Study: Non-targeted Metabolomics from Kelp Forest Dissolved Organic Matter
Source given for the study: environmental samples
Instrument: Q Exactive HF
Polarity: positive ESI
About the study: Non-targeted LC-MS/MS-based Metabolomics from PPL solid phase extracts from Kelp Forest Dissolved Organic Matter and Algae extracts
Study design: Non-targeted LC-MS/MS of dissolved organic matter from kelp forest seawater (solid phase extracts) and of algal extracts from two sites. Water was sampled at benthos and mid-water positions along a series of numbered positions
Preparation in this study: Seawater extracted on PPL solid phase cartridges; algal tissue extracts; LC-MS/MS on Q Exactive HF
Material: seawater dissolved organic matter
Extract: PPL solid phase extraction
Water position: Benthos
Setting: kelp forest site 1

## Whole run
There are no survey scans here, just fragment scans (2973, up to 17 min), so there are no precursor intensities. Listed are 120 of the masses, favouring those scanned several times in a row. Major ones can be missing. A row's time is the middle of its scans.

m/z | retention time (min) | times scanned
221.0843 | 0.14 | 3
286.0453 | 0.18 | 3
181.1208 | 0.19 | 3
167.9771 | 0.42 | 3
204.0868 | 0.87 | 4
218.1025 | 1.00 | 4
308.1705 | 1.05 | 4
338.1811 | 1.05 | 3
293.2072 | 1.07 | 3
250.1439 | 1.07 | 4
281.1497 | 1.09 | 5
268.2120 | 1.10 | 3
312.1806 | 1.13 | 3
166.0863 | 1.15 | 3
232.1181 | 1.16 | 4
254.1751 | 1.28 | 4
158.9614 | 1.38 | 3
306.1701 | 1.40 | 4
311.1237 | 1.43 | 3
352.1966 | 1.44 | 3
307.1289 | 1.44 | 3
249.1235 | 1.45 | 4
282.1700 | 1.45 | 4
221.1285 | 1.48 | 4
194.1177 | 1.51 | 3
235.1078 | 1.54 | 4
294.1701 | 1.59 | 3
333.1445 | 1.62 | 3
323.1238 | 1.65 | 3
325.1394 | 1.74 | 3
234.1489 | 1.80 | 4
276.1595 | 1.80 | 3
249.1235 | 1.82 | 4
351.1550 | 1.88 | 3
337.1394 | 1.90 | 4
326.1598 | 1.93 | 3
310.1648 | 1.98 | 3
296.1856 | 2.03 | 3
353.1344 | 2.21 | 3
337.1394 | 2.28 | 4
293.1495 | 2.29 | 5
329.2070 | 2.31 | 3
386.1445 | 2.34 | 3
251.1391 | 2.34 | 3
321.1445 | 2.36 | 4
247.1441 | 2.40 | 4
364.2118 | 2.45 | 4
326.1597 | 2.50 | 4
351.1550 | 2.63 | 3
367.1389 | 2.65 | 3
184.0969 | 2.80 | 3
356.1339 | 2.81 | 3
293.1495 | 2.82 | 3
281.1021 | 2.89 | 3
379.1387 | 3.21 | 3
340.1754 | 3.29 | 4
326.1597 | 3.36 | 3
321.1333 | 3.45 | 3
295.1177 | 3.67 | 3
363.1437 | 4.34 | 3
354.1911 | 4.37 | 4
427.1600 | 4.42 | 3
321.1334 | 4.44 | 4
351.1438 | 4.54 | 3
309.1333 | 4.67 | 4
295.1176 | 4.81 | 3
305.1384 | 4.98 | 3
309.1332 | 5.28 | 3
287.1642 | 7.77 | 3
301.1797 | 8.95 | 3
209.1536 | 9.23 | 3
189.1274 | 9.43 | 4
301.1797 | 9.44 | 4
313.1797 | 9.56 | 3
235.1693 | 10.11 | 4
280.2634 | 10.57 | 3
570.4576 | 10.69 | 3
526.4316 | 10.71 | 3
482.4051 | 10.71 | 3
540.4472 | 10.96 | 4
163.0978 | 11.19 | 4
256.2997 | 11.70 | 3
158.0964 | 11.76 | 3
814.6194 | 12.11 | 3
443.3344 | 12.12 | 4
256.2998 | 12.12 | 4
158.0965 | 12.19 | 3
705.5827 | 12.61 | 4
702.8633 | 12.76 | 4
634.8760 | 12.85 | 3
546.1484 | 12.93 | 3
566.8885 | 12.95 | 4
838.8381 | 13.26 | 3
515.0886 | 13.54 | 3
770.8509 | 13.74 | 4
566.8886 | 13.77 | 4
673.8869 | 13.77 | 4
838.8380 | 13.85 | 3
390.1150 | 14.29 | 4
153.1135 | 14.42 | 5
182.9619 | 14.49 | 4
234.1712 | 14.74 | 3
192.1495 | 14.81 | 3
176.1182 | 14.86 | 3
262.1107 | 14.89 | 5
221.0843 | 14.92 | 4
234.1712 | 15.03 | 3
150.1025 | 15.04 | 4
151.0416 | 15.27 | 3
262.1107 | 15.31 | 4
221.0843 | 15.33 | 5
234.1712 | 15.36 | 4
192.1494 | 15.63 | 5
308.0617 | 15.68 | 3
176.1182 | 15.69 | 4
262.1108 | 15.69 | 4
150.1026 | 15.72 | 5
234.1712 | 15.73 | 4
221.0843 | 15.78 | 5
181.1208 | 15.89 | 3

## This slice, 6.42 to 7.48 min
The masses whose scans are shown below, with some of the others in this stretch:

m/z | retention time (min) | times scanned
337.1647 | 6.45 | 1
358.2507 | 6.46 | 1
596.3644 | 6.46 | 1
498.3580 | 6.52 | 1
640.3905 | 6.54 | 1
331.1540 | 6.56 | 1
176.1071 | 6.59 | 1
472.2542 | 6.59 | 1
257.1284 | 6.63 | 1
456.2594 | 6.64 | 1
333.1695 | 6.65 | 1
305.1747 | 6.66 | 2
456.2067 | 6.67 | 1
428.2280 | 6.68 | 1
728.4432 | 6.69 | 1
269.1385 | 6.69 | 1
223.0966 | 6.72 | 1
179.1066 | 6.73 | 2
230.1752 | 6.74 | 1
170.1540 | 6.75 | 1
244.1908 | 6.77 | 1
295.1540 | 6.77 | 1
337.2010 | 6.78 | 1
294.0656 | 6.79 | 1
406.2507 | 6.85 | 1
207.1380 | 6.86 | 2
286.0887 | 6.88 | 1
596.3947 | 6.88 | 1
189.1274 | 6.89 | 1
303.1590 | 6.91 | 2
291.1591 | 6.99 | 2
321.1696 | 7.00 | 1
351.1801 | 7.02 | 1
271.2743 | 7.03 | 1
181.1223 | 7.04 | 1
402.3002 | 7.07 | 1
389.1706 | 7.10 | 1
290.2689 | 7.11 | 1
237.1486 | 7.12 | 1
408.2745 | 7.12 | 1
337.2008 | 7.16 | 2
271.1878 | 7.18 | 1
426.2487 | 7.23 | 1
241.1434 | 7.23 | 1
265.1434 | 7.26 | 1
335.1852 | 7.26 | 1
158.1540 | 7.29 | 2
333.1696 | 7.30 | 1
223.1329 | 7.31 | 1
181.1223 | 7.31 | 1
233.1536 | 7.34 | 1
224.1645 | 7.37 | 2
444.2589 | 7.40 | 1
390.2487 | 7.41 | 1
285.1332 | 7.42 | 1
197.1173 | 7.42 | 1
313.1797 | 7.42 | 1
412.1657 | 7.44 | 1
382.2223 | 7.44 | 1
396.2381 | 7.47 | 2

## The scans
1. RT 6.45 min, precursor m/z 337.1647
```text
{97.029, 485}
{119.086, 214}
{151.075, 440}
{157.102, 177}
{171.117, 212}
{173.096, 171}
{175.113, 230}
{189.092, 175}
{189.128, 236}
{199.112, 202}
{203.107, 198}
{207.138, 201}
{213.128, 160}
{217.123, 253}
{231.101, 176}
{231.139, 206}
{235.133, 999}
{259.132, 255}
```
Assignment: The ion is C18H25O6+. (p = 1.00).
Peaks: m/z 97.029 C5H5O2+; m/z 119.086 C9H11+; m/z 151.075 C9H11O2+; m/z 157.102 C12H13+; m/z 171.117 C13H15+; m/z 173.096 C12H13O+; m/z 175.113 C12H15O+; m/z 189.092 C12H13O2+; m/z 189.128 C13H17O+; m/z 199.112 C14H15O+; m/z 203.107 C13H15O2+; m/z 207.138 C13H19O2+; m/z 213.128 C15H17O+; m/z 217.123 C14H17O2+; m/z 231.101 C14H15O3+; m/z 231.139 C15H19O2+; m/z 235.133 C14H19O3+

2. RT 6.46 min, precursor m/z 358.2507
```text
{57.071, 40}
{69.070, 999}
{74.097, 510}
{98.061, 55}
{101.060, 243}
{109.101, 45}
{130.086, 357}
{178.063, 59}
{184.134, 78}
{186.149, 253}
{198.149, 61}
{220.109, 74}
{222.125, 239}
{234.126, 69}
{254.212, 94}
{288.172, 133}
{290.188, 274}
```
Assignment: Likely calcium adduct ion: CaC17H38N2O3+. (p = 0.50)

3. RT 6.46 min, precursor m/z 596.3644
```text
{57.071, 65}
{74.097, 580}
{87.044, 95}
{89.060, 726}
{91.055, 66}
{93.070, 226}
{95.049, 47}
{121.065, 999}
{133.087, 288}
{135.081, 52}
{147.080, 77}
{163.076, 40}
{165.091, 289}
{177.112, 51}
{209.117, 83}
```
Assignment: The ion is C28H54NO12+. (p = 0.99).
Peaks: m/z 57.071 C4H9+; m/z 87.044 C4H7O2+; m/z 89.060 C4H9O2+; m/z 91.055 C7H7+; m/z 93.070 C7H9+; m/z 95.049 C6H7O+; m/z 121.065 C8H9O+; m/z 133.087 C6H13O3+; m/z 135.081 C9H11O+; m/z 147.080 C10H11O+; m/z 163.076 C10H11O2+; m/z 165.091 C10H13O2+; m/z 209.117 C12H17O3+

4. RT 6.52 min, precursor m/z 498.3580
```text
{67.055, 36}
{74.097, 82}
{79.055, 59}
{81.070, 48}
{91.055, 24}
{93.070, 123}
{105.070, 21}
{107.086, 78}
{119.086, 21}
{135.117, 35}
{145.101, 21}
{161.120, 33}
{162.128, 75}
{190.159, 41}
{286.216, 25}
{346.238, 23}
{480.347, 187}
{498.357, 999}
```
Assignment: The ion is C31H48NO4+. (p = 0.99).
Peaks: m/z 67.055 C5H7+; m/z 74.097 C4H12N+; m/z 79.055 C6H7+; m/z 81.070 C6H9+; m/z 91.055 C7H7+; m/z 93.070 C7H9+; m/z 105.070 C8H9+; m/z 107.086 C8H11+; m/z 119.086 C9H11+; m/z 135.117 C10H15+; m/z 145.101 C11H13+; m/z 161.120 C11H15N+•; m/z 162.128 C11H16N+; m/z 190.159 C13H20N+; m/z 498.357 precursor

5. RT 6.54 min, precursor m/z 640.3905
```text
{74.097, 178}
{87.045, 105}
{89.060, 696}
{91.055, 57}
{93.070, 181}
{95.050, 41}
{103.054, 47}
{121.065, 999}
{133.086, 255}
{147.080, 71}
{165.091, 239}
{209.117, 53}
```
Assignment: [M+NH4]+ of C30H54O13, probably OCCOCCOCCOCCOCCOCCOCCOCCOCCOCCOCCOCCOc1ccccc1. (p = 0.74).
Peaks: m/z 87.045 C4H7O2+; m/z 89.060 C4H9O2+; m/z 91.055 C7H7+; m/z 93.070 C7H9+; m/z 95.050 C6H7O+; m/z 103.054 C8H7+; m/z 121.065 C8H9O+; m/z 133.086 C6H13O3+; m/z 147.080 C10H11O+; m/z 165.091 C10H13O2+; m/z 209.117 C12H17O3+
Chance of each structure for C30H54O13 [M+NH4]+: OCCOCCOCCOCCOCCOCCOCCOCCOCCOCCOCCOCCOc1ccccc1 0.74; something else 0.26

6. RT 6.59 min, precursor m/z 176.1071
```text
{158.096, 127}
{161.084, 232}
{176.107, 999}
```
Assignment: Ion C11H14NO+, likely [M+H]+ of C11H13NO; structure open. (p = 0.83).
Peaks: m/z 158.096 C11H12N+ loss of H2O; m/z 161.084 C10H11NO+•; m/z 176.107 precursor
Chance of each structure for C11H13NO [M+H]+: P-Dimethylaminocinnamaldehyde, CN(C)c1ccc(C=CC=O)cc1 0.24; 2,4,7-trimethyl-1H-indol-6-ol, Cc1cc2c(C)cc(O)c(C)c2[nH]1 0.04; something else 0.72

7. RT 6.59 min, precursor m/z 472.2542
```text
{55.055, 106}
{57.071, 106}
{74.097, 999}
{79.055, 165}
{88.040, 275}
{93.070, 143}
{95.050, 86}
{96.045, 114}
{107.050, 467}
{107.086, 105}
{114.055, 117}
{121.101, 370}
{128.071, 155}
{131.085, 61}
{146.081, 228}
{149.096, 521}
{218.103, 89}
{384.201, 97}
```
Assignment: Ranked ion formulas (unconfirmed): C23H38NO9+ 0.84. Under C23H38NO9+: assigned product ions: 218.103 C9H16NO5+, 149.096 C10H13O+, 131.085 C10H11+, 121.101 C9H13+, 107.086 C8H11+, 107.050 C7H7O+, 95.050 C6H7O+, 93.070 C7H9+, 79.055 C6H7+, 57.071 C4H9+, 55.055 C4H7+.

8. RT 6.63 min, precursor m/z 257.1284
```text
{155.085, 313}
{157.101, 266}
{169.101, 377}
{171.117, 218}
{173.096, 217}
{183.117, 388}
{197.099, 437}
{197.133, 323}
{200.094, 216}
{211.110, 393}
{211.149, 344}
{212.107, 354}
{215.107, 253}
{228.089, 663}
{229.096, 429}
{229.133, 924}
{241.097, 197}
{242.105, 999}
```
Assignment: Losses from the precursor: CH3NO to 212.107. Small ions: 171.117 C13H15+, 169.101 C13H13+, 157.101 C12H13+.

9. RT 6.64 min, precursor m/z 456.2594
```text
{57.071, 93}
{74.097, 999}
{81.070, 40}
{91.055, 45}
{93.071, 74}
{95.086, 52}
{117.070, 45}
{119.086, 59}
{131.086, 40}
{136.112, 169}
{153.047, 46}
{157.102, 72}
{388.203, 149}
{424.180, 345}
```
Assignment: Small ions: 157.102 C12H13+, 136.112 C9H14N+, 119.086 C9H11+, 95.086 C7H11+, 93.071 C7H9+, 74.097 C4H12N+.

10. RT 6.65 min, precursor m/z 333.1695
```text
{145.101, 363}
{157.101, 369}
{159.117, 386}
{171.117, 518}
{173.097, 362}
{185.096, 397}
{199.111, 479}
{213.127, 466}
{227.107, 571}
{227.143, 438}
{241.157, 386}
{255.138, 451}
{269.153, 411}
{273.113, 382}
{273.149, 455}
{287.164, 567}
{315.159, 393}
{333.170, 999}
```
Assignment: Ion C19H25O5+, likely [M+H]+ of C19H24O5; structure open. (p = 0.83).
Peaks: m/z 145.101 C11H13+; m/z 157.101 C12H13+; m/z 159.117 C12H15+; m/z 171.117 C13H15+; m/z 173.097 C12H13O+; m/z 185.096 C13H13O+; m/z 199.111 C14H15O+; m/z 213.127 C15H17O+; m/z 227.107 C15H15O2+; m/z 227.143 C16H19O+; m/z 255.138 C17H19O2+ loss of C2H6O3; m/z 273.113 C16H17O4+ loss of C3H8O; m/z 273.149 C17H21O3+ loss of C2H4O2; m/z 287.164 C18H23O3+ loss of CH2O2; m/z 315.159 C19H23O4+ loss of H2O; m/z 333.170 precursor
Chance of each structure for C19H24O5 [M+H]+: CC(C)C1OC(=O)C=C2C1=CC1OC(=O)C3(C)CCC(O)C2(C)C13 0.06; Nagilactone g, CC(C)C1OC(=O)C=C2C3(C)CCCC4(C)C(=O)OC(C43)C3OC213 0.05; something else 0.89

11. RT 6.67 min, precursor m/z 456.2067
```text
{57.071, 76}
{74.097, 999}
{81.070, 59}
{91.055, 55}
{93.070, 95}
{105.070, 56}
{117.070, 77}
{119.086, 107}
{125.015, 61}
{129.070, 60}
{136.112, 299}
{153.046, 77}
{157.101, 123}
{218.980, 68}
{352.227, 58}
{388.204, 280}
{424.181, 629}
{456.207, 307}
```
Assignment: Losses from the precursor: CH4O to 424.181. Small ions: 157.101 C12H13+, 136.112 C9H14N+, 129.070 C10H9+, 119.086 C9H11+, 117.070 C9H9+, 105.070 C8H9+, 93.070 C7H9+, 91.055 C7H7+, 81.070 C6H9+, 74.097 C4H12N+.

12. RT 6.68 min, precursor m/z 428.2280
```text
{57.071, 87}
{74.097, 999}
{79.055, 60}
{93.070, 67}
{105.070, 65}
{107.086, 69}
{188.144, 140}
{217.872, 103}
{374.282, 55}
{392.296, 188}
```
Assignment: Ranked ion formulas (unconfirmed): C21H34NO8+ 0.63. Under C21H34NO8+: assigned ions: 188.144 C13H18N+, 107.086 C8H11+, 105.070 C8H9+, 93.070 C7H9+, 79.055 C6H7+, 57.071 C4H9+.

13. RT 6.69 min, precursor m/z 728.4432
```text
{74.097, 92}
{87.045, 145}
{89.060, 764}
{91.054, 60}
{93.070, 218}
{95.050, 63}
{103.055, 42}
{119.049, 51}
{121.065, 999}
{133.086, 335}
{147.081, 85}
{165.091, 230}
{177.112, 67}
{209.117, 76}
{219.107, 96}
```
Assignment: [M+NH4]+ of C34H62O15; best candidate, uncertain: OCCOCCOCCOCCOCCOCCOCCOCCOCCOCCOCCOCCOCCOCCOc1ccccc1. (p = 0.64).
Peaks: m/z 87.045 C4H7O2+; m/z 89.060 C4H9O2+; m/z 91.054 C7H7+; m/z 93.070 C7H9+; m/z 95.050 C6H7O+; m/z 103.055 C8H7+; m/z 119.049 C8H7O+; m/z 121.065 C8H9O+; m/z 133.086 C6H13O3+; m/z 147.081 C10H11O+; m/z 165.091 C10H13O2+; m/z 177.112 C8H17O4+
Chance of each structure for C34H62O15 [M+NH4]+: OCCOCCOCCOCCOCCOCCOCCOCCOCCOCCOCCOCCOCCOCCOc1ccccc1 0.64; something else 0.36

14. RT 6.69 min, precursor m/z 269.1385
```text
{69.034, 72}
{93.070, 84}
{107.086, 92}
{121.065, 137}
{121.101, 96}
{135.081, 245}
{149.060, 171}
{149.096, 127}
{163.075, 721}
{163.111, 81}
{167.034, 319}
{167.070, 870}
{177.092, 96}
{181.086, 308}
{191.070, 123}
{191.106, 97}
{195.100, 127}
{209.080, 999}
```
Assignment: Ion C14H21O5+, likely [M+H]+ of C14H20O5; structure open. (p = 0.90).
Peaks: m/z 69.034 C4H5O+; m/z 93.070 C7H9+; m/z 107.086 C8H11+; m/z 121.065 C8H9O+; m/z 121.101 C9H13+; m/z 135.081 C9H11O+; m/z 149.060 C9H9O2+; m/z 149.096 C10H13O+; m/z 163.075 C10H11O2+; m/z 167.034 C8H7O4+; m/z 167.070 C9H11O3+; m/z 177.092 C11H13O2+ loss of C3H8O3; m/z 181.086 C10H13O3+ loss of C4H8O2; m/z 191.070 C11H11O3+; m/z 209.080 C11H13O4+ loss of C3H8O

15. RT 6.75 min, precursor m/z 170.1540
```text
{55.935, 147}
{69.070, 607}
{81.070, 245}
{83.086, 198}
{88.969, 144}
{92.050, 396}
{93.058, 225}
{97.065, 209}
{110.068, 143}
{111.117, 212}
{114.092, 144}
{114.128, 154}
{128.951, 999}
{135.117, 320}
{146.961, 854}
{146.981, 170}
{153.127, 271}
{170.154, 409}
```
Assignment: Tentative composition C10H20NO+.

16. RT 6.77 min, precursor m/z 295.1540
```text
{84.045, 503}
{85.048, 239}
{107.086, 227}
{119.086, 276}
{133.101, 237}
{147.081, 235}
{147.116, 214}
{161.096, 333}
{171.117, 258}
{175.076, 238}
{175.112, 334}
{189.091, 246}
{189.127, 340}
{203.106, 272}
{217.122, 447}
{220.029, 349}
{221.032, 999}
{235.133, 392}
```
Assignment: The ion is C16H23O5+. (p = 1.00).
Peaks: m/z 107.086 C8H11+; m/z 119.086 C9H11+; m/z 133.101 C10H13+; m/z 147.081 C10H11O+; m/z 147.116 C11H15+; m/z 161.096 C11H13O+; m/z 171.117 C13H15+; m/z 175.076 C11H11O2+; m/z 175.112 C12H15O+; m/z 189.091 C12H13O2+; m/z 189.127 C13H17O+; m/z 217.122 C14H17O2+ loss of C2H6O3

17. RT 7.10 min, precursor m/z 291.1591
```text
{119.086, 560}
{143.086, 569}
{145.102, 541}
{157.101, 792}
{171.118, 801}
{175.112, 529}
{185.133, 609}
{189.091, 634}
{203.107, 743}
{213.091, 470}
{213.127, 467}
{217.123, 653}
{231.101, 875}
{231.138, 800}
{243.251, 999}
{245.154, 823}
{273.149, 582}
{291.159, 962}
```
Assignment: The ion is C17H23O4+. (p = 1.00).
Peaks: m/z 119.086 C9H11+; m/z 143.086 C11H11+; m/z 145.102 C11H13+; m/z 157.101 C12H13+; m/z 171.118 C13H15+; m/z 175.112 C12H15O+; m/z 185.133 C14H17+; m/z 189.091 C12H13O2+; m/z 203.107 C13H15O2+ loss of C4H8O2; m/z 213.091 C14H13O2+; m/z 217.123 C14H17O2+ loss of C3H6O2; m/z 231.138 C15H19O2+ loss of C2H4O2; m/z 245.154 C16H21O2+ loss of CH2O2; m/z 273.149 C17H21O3+ loss of H2O; m/z 291.159 precursor

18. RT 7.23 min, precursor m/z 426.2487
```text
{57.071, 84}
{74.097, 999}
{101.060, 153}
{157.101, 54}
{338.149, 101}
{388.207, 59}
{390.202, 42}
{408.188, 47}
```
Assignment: Ranked ion formulas (unconfirmed): C22H36NO7+ 0.61. Under C22H36NO7+: fragment formulas: 157.101 C12H13+, 101.060 C5H9O2+, 57.071 C4H9+.

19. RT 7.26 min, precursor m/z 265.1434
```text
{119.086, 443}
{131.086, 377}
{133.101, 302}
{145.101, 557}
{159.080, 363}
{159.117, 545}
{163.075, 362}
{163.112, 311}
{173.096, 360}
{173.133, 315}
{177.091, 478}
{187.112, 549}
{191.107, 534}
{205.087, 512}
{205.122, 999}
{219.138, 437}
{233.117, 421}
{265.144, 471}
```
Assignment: The ion is C15H21O4+. (p = 1.00).
Peaks: m/z 119.086 C9H11+; m/z 131.086 C10H11+; m/z 133.101 C10H13+; m/z 145.101 C11H13+; m/z 159.080 C11H11O+; m/z 159.117 C12H15+; m/z 163.075 C10H11O2+; m/z 163.112 C11H15O+; m/z 173.096 C12H13O+ loss of C3H8O3; m/z 173.133 C13H17+ loss of C2H4O4; m/z 177.091 C11H13O2+ loss of C4H8O2; m/z 187.112 C13H15O+ loss of C2H6O3; m/z 191.107 C12H15O2+ loss of C3H6O2; m/z 205.087 C12H13O3+ loss of C3H8O; m/z 205.122 C13H17O2+ loss of C2H4O2; m/z 219.138 C14H19O2+ loss of CH2O2; m/z 265.144 precursor

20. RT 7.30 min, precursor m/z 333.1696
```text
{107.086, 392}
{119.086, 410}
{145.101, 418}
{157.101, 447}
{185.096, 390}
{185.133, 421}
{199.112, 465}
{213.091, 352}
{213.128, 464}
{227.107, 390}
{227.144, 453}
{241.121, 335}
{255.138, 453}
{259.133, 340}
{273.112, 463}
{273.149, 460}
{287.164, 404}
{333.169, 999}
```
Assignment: The ion is C19H25O5+. (p = 1.00).
Peaks: m/z 107.086 C8H11+; m/z 119.086 C9H11+; m/z 145.101 C11H13+; m/z 157.101 C12H13+; m/z 185.096 C13H13O+; m/z 185.133 C14H17+; m/z 199.112 C14H15O+; m/z 213.091 C14H13O2+; m/z 213.128 C15H17O+; m/z 227.107 C15H15O2+; m/z 227.144 C16H19O+; m/z 255.138 C17H19O2+ loss of C2H6O3; m/z 259.133 C16H19O3+ loss of C3H6O2; m/z 273.112 C16H17O4+ loss of C3H8O; m/z 273.149 C17H21O3+ loss of C2H4O2; m/z 287.164 C18H23O3+ loss of CH2O2; m/z 333.169 precursor

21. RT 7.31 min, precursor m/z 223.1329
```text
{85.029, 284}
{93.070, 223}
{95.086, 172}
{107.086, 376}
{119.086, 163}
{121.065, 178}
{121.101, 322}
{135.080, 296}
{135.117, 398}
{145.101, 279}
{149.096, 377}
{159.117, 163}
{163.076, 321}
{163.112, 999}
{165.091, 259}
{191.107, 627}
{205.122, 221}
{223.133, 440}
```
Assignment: The ion is C13H19O3+. (p = 1.00).
Peaks: m/z 85.029 C4H5O2+; m/z 93.070 C7H9+; m/z 95.086 C7H11+; m/z 107.086 C8H11+; m/z 119.086 C9H11+; m/z 121.065 C8H9O+; m/z 121.101 C9H13+; m/z 135.080 C9H11O+ loss of C4H8O2; m/z 135.117 C10H15+ loss of C3H4O3; m/z 145.101 C11H13+ loss of C2H6O3; m/z 149.096 C10H13O+ loss of C3H6O2; m/z 159.117 C12H15+ loss of CH2O2 + H2O; m/z 163.076 C10H11O2+ loss of C3H8O; m/z 163.112 C11H15O+ loss of C2H4O2; m/z 165.091 C10H13O2+ loss of C3H6O; m/z 191.107 C12H15O2+ loss of CH4O; m/z 205.122 C13H17O2+ loss of H2O; m/z 223.133 precursor

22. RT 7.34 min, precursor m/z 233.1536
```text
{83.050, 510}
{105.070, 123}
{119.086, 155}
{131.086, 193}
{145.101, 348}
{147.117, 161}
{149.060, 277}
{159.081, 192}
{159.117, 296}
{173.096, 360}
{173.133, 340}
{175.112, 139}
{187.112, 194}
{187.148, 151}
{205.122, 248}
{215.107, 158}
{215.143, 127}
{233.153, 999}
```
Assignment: The ion is C15H21O2+. (p = 1.00).
Peaks: m/z 83.050 C5H7O+; m/z 105.070 C8H9+; m/z 119.086 C9H11+; m/z 131.086 C10H11+; m/z 145.101 C11H13+ loss of C4H8O2; m/z 147.117 C11H15+ loss of C4H6O2; m/z 149.060 C9H9O2+ loss of C6H12; m/z 159.081 C11H11O+ loss of C4H10O; m/z 159.117 C12H15+ loss of C3H6O2; m/z 173.096 C12H13O+ loss of C3H8O; m/z 173.133 C13H17+ loss of C2H4O2; m/z 175.112 C12H15O+ loss of C3H6O; m/z 187.112 C13H15O+ loss of C2H6O; m/z 187.148 C14H19+ loss of CH2O2; m/z 205.122 C13H17O2+ loss of C2H4; m/z 215.143 C15H19O+ loss of H2O; m/z 233.153 precursor

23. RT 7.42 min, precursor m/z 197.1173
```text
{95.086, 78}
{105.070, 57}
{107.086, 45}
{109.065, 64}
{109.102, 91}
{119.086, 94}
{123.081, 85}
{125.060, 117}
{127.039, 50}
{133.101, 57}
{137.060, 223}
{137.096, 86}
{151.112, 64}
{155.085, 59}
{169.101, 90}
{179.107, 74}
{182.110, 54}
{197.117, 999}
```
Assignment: The ion is C11H17O3+. (p = 1.00).
Peaks: m/z 95.086 C7H11+; m/z 105.070 C8H9+ loss of C3H8O3; m/z 107.086 C8H11+ loss of C3H6O3; m/z 109.065 C7H9O+ loss of C4H8O2; m/z 109.102 C8H13+ loss of C3H4O3; m/z 119.086 C9H11+ loss of C2H6O3; m/z 123.081 C8H11O+ loss of C3H6O2; m/z 125.060 C7H9O2+ loss of C4H8O; m/z 127.039 C6H7O3+ loss of C5H10; m/z 133.101 C10H13+ loss of CH2O2 + H2O; m/z 137.060 C8H9O2+ loss of C3H8O; m/z 137.096 C9H13O+ loss of C2H4O2; m/z 151.112 C10H15O+ loss of CH2O2; m/z 179.107 C11H15O2+ loss of H2O; m/z 197.117 precursor

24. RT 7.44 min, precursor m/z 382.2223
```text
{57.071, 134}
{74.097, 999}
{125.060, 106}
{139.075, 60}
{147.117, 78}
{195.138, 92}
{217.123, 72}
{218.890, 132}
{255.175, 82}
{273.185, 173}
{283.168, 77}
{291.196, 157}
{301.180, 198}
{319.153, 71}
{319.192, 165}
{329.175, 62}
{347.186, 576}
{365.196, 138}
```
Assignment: The ion is C20H32NO6+. (p = 1.00).
Peaks: m/z 57.071 C4H9+; m/z 125.060 C7H9O2+; m/z 139.075 C8H11O2+; m/z 147.117 C11H15+; m/z 195.138 C12H19O2+; m/z 217.123 C14H17O2+; m/z 255.175 C18H23O+; m/z 273.185 C18H25O2+; m/z 291.196 C18H27O3+ loss of C2H5NO3; m/z 301.180 C19H25O3+; m/z 319.192 C19H27O4+ loss of CH5NO2; m/z 347.186 C20H27O5+ loss of H2O + NH3; m/z 365.196 C20H29O6+ loss of NH3

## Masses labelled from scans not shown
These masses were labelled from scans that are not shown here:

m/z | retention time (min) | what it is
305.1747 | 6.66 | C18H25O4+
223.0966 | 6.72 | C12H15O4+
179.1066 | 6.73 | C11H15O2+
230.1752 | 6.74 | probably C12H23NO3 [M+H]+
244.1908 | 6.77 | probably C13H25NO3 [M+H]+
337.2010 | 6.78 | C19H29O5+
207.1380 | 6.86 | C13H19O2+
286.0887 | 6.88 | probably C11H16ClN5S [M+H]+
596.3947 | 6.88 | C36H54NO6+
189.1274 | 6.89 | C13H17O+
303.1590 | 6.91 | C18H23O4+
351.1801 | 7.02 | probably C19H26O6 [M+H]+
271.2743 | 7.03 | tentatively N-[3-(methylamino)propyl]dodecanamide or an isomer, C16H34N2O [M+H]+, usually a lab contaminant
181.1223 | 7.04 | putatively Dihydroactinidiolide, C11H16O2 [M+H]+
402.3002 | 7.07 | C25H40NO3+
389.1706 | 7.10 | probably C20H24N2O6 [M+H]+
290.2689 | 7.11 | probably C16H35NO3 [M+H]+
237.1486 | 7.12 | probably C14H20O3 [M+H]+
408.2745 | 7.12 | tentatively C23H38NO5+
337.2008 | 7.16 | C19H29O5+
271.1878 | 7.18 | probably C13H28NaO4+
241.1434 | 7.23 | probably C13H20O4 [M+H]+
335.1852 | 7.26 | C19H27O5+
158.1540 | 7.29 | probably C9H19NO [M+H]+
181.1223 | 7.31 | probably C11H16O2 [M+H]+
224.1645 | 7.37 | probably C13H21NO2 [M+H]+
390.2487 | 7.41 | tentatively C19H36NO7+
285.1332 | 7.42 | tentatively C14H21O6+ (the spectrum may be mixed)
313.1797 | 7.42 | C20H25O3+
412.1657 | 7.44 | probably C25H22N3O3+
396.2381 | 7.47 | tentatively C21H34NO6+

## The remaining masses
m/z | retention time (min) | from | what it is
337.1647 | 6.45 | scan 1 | C18H25O6+
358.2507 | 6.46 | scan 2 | probably a calcium adduct ion
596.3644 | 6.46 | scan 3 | C28H54NO12+, in a PEG-type series, so probably a contaminant
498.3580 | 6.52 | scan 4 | C31H48NO4+
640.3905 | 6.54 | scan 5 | likely OCCOCCOCCOCCOCCOCCOCCOCCOCCOCCOCCOCCOc1ccccc1, C30H54O13 [M+NH4]+, usually a lab contaminant
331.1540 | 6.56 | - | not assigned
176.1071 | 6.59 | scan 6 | probably C11H13NO [M+H]+
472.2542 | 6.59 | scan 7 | not assigned
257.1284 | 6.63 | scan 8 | not assigned
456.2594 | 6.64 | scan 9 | not assigned
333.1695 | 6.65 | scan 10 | probably C19H24O5 [M+H]+
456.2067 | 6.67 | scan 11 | not assigned
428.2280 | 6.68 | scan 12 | not assigned
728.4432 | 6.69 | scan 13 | tentatively OCCOCCOCCOCCOCCOCCOCCOCCOCCOCCOCCOCCOCCOCCOc1ccccc1, C34H62O15 [M+NH4]+, usually a lab contaminant
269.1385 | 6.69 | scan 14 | probably C14H20O5 [M+H]+
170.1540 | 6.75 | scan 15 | tentatively C10H20NO+
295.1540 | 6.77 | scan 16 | C16H23O5+
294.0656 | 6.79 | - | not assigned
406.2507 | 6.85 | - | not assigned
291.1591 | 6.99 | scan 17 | C17H23O4+
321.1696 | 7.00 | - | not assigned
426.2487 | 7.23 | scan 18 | not assigned
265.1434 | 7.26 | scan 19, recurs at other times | C15H21O4+ (perhaps background, or a peak's tail)
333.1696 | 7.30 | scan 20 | C19H25O5+
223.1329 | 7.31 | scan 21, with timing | probably [M+H-H2O]+ of the molecule that gives 241.1434 (C13H20O4)
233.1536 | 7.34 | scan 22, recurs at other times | C15H21O2+ (perhaps background, or a peak's tail)
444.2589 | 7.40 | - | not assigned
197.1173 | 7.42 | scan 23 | C11H17O3+
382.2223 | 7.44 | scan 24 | C20H32NO6+

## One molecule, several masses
- At 7.23 min, 2 masses probably come from one molecule, C13H20O4: 241.1434 [M+H]+ and 223.1329 [M+H-H2O]+.